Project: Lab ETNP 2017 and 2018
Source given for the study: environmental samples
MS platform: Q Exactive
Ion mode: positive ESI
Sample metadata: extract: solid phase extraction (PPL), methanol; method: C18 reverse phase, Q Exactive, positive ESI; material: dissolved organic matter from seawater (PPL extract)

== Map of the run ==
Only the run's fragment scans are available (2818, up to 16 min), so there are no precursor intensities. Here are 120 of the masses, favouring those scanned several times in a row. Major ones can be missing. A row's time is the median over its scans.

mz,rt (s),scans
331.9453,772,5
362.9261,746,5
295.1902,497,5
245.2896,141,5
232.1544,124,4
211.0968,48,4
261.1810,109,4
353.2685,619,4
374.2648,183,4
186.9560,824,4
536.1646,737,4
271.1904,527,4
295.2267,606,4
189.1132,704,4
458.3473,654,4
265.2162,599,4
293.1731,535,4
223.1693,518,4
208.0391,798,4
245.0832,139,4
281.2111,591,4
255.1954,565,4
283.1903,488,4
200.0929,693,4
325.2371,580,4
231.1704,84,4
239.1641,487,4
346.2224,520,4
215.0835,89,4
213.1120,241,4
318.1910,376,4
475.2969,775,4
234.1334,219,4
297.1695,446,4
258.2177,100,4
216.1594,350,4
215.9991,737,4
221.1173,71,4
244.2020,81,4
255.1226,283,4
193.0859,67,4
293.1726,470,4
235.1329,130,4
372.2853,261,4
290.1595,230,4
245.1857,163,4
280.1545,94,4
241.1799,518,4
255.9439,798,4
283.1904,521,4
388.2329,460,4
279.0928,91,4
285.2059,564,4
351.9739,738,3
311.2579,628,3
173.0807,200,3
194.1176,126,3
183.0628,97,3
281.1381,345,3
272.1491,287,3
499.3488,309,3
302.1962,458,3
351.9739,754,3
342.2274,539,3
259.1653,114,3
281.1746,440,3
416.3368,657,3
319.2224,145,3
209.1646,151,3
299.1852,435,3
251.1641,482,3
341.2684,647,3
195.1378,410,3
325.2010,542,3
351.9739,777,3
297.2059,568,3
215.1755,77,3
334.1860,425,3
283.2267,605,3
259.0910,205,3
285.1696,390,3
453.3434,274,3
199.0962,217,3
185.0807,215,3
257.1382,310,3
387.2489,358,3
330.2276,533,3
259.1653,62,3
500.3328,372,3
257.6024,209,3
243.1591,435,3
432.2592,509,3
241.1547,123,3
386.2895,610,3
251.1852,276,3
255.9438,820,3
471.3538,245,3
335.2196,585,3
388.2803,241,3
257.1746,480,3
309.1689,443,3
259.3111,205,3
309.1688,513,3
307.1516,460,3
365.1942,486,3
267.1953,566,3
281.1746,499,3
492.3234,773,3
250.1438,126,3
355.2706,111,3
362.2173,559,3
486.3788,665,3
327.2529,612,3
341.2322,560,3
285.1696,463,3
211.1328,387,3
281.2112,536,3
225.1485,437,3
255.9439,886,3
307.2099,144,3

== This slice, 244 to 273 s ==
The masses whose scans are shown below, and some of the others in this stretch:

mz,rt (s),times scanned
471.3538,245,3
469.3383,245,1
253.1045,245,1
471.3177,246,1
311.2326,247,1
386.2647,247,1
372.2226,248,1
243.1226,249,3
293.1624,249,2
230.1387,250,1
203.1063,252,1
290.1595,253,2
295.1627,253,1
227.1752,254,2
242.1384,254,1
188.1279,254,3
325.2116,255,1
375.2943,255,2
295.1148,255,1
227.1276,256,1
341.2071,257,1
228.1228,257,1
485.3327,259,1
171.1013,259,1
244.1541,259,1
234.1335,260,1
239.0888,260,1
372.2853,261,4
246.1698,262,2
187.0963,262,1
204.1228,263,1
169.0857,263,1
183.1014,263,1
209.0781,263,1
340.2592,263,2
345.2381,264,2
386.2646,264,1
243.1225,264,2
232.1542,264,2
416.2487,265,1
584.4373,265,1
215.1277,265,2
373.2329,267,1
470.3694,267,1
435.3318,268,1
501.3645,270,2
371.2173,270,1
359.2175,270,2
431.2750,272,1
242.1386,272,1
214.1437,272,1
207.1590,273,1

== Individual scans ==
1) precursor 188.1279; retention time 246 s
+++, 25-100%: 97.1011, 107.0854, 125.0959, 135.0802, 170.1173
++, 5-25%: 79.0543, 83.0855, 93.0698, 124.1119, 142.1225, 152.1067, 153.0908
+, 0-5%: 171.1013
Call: Fragments: 170.1173 C9H16NO2+, 125.0959 C8H13O+. Tentatively 9-amino-9-oxononanoic acid, NC(=O)CCCCCCCC(=O)O (C9H17NO3, [M+H]+). Confidence 0.53. Class: Fatty Acyls.
Ranked candidates for C9H17NO3 [M+H]+: 0.53 9-amino-9-oxononanoic acid, NC(=O)CCCCCCCC(=O)O | 0.07 8-amino-7-oxononanoic acid, CC(N)C(=O)CCCCCC(=O)O | 0.05 8-amino-2-methyl-8-oxooctanoic acid, CC(CCCCCC(N)=O)C(=O)O | 0.35 not listed

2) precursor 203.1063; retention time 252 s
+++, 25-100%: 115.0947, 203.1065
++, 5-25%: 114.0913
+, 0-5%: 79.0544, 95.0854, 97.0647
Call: Tentative composition C13H15O2+. May be an in-source fragment.

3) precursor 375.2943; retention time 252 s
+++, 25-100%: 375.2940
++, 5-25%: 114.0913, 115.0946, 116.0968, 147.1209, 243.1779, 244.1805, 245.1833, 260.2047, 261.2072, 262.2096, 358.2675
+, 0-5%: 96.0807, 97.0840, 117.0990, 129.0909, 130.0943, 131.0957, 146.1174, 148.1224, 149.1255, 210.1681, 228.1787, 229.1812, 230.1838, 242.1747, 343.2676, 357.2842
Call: Losses from the precursor: NH3 to 358.2675, H2O to 357.2842. Low-mass fragments fit 146.1174 C7H16NO2+, 129.0909 C7H13O2+, 114.0913 C6H12NO+, 96.0807 C6H10N+.

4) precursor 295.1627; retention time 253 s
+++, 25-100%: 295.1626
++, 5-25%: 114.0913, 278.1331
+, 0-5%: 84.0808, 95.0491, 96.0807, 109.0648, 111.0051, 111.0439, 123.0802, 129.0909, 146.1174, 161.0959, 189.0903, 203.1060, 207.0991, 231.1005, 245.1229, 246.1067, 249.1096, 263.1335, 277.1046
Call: Ion formula C13H24N2NaO4+; adduct and structure open. This ion alone may not settle the call. Confidence 0.98.

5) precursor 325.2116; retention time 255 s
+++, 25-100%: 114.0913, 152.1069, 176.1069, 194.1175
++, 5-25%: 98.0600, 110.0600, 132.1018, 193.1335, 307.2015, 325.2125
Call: Assigned product ions: 194.1175 C11H16NO2+, 176.1069 C11H14NO+, 152.1069 C9H14NO+, 114.0913 C6H12NO+. Ion C17H29N2O4+, likely [M+H]+ of C17H28N2O4; structure open. Confidence 0.83.
Ranked candidates for C17H28N2O4 [M+H]+: 0.10 C#CCCC(=O)NCCCCCC(=O)NCCCCCC(=O)O (in silico) | 0.90 not listed

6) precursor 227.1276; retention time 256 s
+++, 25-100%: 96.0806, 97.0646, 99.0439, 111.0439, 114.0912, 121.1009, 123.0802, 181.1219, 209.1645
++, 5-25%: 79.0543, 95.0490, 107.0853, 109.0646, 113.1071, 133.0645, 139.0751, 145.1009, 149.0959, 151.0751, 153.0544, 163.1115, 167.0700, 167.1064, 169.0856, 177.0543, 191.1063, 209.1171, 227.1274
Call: Ion C12H19O4+, likely [M+H]+ of C12H18O4; structure open. This scan alone may not settle the call. Confidence 0.80.

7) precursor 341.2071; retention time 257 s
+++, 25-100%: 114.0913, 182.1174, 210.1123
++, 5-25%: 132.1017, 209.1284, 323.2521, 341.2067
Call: Assigned ions: 210.1123 C11H16NO3+, 209.1284 C11H17N2O2+, 182.1174 C10H16NO2+, 132.1017 C6H14NO2+, 114.0913 C6H12NO+. Ion C17H29N2O5+, likely [M+H]+ of C17H28N2O5; structure open. Confidence 0.90.

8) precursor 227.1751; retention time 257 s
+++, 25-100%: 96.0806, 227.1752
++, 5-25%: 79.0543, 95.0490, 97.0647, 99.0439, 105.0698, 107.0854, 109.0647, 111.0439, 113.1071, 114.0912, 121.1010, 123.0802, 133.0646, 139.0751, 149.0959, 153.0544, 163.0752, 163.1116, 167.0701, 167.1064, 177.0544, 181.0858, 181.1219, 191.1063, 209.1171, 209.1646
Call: Tentative composition C12H23N2O2+. Confidence 0.82.

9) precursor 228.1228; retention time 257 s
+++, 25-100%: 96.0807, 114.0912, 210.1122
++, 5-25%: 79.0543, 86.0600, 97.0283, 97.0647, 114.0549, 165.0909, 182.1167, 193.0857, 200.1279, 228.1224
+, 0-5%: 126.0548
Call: Assigned product ions: 210.1122 C11H16NO3+, 114.0912 C6H12NO+, 96.0807 C6H10N+. Ion formula C11H18NO4+; adduct and structure open. Confidence 1.00.

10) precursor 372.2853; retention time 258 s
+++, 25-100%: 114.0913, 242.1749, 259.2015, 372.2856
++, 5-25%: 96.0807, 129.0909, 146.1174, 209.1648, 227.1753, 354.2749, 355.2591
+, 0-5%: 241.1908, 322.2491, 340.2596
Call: Peaks explained: 242.1749 C13H24NO3+, 114.0913 C6H12NO+. Ion C19H38N3O4+, likely [M+H]+ of C19H37N3O4; structure open. Confidence 1.00. Class: Fatty Acyls.
Ranked candidates for C19H37N3O4 [M+H]+: 0.17 COC(=O)CCCCCNC(=O)CCCCCNC(=O)CCCCCN (in silico) | 0.83 not listed

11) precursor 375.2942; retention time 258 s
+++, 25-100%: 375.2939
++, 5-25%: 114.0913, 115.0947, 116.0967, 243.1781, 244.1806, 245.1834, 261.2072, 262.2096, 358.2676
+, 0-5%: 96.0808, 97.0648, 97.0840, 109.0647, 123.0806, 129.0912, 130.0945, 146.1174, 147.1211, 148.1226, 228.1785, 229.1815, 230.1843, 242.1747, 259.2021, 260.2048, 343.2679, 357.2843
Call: Losses from the precursor: NH3 to 358.2676, H2O to 357.2843. Low-mass fragments fit 146.1174 C7H16NO2+, 114.0913 C6H12NO+, 109.0647 C7H9O+, 97.0648 C6H9O+, 96.0808 C6H10N+.

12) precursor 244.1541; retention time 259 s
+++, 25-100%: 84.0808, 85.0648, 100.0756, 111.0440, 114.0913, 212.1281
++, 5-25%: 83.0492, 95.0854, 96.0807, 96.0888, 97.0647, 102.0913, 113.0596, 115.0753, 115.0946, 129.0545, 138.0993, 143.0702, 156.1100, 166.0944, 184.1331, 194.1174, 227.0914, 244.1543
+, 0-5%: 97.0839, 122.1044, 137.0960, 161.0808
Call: Ion formula C12H22NO4+; adduct and structure open. Confidence 1.00.

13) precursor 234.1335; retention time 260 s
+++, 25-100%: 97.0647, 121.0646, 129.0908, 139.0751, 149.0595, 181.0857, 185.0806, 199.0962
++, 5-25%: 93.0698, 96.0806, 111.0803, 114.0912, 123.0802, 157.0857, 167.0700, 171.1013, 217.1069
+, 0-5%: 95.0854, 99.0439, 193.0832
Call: Assigned ions: 185.0806 C9H13O4+, 149.0595 C9H9O2+, 129.0908 C7H13O2+, 121.0646 C8H9O+. Ion C10H20NO5+, likely [M+NH4]+ of C10H16O5; structure open. Confidence 0.99.

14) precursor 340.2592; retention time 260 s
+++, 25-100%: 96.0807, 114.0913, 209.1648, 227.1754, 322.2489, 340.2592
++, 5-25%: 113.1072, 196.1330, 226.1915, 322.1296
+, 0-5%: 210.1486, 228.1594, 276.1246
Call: Ion formula C18H34N3O3+; adduct and structure open. Confidence 0.98. Class: Lactams.

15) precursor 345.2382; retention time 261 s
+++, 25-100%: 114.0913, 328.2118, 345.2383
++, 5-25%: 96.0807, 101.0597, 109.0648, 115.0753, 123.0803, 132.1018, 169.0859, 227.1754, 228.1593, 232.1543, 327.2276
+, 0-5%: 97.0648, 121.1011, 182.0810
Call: Fragment formulas: 328.2118 C17H30NO5+, 232.1543 C11H22NO4+, 114.0913 C6H12NO+. Ion C17H33N2O5+, likely [M+H]+ of C17H32N2O5; structure open. Confidence 0.93. Class: Fatty Acyls.

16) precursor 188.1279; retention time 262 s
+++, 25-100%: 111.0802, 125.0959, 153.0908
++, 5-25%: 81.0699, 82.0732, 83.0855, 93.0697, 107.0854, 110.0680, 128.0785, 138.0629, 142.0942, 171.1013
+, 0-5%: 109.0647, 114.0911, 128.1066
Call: Assigned product ions: 153.0908 C9H13O2+, 125.0959 C8H13O+, 111.0802 C7H11O+. Ion formula C9H18NO3+; adduct and structure open. Confidence 1.00. Class: Lactones.

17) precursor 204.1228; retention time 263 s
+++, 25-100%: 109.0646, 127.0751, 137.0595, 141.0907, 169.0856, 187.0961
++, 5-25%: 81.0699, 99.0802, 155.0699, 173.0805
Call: Assigned ions: 187.0961 C9H15O4+, 141.0907 C8H13O2+, 137.0595 C8H9O2+, 109.0646 C7H9O+. Ion formula C9H18NO4+; adduct and structure open. Confidence 1.00.

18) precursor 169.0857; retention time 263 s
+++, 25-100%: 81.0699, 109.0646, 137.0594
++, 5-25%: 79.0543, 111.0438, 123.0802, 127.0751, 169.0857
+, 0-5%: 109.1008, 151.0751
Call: Fragments: 137.0594 C8H9O2+, 127.0751 C7H11O2+, 111.0438 C6H7O2+, 109.0646 C7H9O+, 81.0699 C6H9+, 79.0543 C6H7+. Ion formula C9H13O3+; adduct and structure open. Confidence 1.00.

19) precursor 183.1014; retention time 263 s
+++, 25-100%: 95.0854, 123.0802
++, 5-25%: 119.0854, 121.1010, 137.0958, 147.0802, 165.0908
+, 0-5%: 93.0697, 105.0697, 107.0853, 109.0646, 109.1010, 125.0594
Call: Assigned ions: 165.0908 C10H13O2+, 147.0802 C10H11O+, 95.0854 C7H11+. Ion formula C10H15O3+; adduct and structure open. Confidence 1.00.

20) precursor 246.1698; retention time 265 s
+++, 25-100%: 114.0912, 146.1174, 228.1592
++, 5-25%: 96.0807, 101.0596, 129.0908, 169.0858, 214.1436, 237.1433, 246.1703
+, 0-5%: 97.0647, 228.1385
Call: Fragments: 146.1174 C7H16NO2+, 114.0912 C6H12NO+. Ion formula C12H24NO4+; adduct and structure open. Confidence 1.00.

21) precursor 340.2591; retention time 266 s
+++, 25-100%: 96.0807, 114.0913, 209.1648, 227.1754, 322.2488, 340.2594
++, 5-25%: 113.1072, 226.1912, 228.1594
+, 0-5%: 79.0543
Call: Fragments: 322.2488 C18H32N3O2+, 209.1648 C12H21N2O+, 114.0913 C6H12NO+, 96.0807 C6H10N+. Ion formula C18H34N3O3+; adduct and structure open. Confidence 0.99. Class: Lactams.

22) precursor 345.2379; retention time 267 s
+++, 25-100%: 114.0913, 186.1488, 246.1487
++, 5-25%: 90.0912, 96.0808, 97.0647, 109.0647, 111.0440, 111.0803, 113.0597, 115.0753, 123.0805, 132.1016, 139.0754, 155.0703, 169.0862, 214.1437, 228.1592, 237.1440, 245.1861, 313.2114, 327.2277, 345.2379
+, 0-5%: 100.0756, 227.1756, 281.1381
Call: Fragments: 246.1487 C15H20NO2+, 228.1592 C12H22NO3+, 186.1488 C10H20NO2+, 114.0913 C6H12NO+. Tentative composition C17H33N2O5+. Confidence 0.67.
Ranked candidates for C17H32N2O5 [M+H]+: 0.13 CC(C)(C)OC(=O)NCCCCCC(=O)NCCCCCC(=O)O | 0.87 not listed

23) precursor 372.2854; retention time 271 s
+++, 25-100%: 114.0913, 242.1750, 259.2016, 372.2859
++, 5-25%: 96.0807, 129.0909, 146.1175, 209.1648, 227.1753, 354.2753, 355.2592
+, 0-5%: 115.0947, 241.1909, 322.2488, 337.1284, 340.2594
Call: Fragments: 355.2592 C19H35N2O4+, 259.2016 C13H27N2O3+, 242.1750 C13H24NO3+, 227.1753 C12H23N2O2+, 146.1175 C7H16NO2+, 114.0913 C6H12NO+. Ion formula C19H38N3O4+; adduct and structure open. Confidence 1.00. Class: Fatty Acyls.

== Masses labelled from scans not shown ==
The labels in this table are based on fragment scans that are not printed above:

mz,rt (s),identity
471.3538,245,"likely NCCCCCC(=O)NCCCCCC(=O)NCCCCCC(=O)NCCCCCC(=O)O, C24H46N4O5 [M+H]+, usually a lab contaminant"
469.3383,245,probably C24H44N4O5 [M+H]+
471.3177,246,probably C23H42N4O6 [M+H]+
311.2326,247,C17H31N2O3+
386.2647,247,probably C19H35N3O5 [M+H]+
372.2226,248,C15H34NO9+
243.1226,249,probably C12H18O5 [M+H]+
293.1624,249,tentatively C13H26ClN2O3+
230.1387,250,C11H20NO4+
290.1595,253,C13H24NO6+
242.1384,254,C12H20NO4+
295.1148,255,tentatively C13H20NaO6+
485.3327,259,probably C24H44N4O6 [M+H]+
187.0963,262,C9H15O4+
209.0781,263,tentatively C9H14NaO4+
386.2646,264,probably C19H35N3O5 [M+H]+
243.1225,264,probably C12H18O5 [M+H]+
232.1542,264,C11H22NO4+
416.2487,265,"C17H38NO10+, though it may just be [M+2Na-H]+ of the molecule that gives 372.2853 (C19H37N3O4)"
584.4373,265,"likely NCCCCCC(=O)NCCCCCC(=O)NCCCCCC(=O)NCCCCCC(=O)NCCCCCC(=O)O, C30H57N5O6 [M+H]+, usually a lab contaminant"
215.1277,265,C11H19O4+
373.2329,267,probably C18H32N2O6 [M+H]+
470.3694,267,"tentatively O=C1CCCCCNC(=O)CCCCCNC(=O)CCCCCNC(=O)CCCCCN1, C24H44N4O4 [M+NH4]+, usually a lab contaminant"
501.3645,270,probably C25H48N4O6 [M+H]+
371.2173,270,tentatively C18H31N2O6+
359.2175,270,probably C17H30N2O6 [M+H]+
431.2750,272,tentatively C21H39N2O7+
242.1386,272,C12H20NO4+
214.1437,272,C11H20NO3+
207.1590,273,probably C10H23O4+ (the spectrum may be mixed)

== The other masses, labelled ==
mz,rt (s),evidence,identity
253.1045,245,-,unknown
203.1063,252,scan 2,tentatively C13H15O2+
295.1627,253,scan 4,probably C13H24N2NaO4+
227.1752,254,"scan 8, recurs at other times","tentatively C12H23N2O2+ (perhaps background, or a peak's tail)"
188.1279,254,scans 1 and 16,"tentatively 9-amino-9-oxononanoic acid, C9H17NO3 [M+H]+"
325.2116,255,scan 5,probably C17H28N2O4 [M+H]+
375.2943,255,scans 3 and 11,unknown
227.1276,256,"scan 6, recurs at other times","probably C12H18O4 [M+H]+ (perhaps background, or a peak's tail)"
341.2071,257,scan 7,probably C17H28N2O5 [M+H]+
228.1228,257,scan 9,C11H18NO4+
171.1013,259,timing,probably [M+H-NH3]+ of the molecule that gives 188.1279 (tentatively 9-amino-9-oxononanoic acid)
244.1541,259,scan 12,C12H22NO4+
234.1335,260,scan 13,probably C10H16O5 [M+NH4]+
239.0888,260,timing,probably [M+Na]+ of the molecule that gives 234.1335 (C10H16O5)
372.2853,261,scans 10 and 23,probably C19H37N3O4 [M+H]+
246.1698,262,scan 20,C12H24NO4+
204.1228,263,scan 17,C9H18NO4+
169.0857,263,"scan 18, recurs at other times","C9H13O3+ (perhaps background, or a peak's tail)"
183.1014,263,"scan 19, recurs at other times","C10H15O3+ (perhaps background, or a peak's tail)"
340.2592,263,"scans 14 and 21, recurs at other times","C18H34N3O3+ (perhaps background, or a peak's tail)"
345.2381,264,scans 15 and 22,probably C17H32N2O5 [M+H]+
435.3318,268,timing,"probably [M+H-H2O]+ of the molecule that gives 470.3694 (tentatively O=C1CCCCCNC(=O)CCCCCNC(=O)CCCCCNC(=O)CCCCCN1), usually a lab contaminant"

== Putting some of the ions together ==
- At 254 s, 2 masses probably come from one molecule, tentatively 9-amino-9-oxononanoic acid (C9H17NO3): 188.1279 [M+H]+ and 171.1013 [M+H-NH3]+.
- At 260 s, 2 masses probably come from one molecule, C10H16O5: 234.1335 [M+NH4]+ and 239.0888 [M+Na]+.
- At 267 s, 2 masses probably come from one molecule, tentatively O=C1CCCCCNC(=O)CCCCCNC(=O)CCCCCNC(=O)CCCCCN1 (C24H44N4O4), usually a lab contaminant: 470.3694 [M+NH4]+ and 435.3318 [M+H-H2O]+.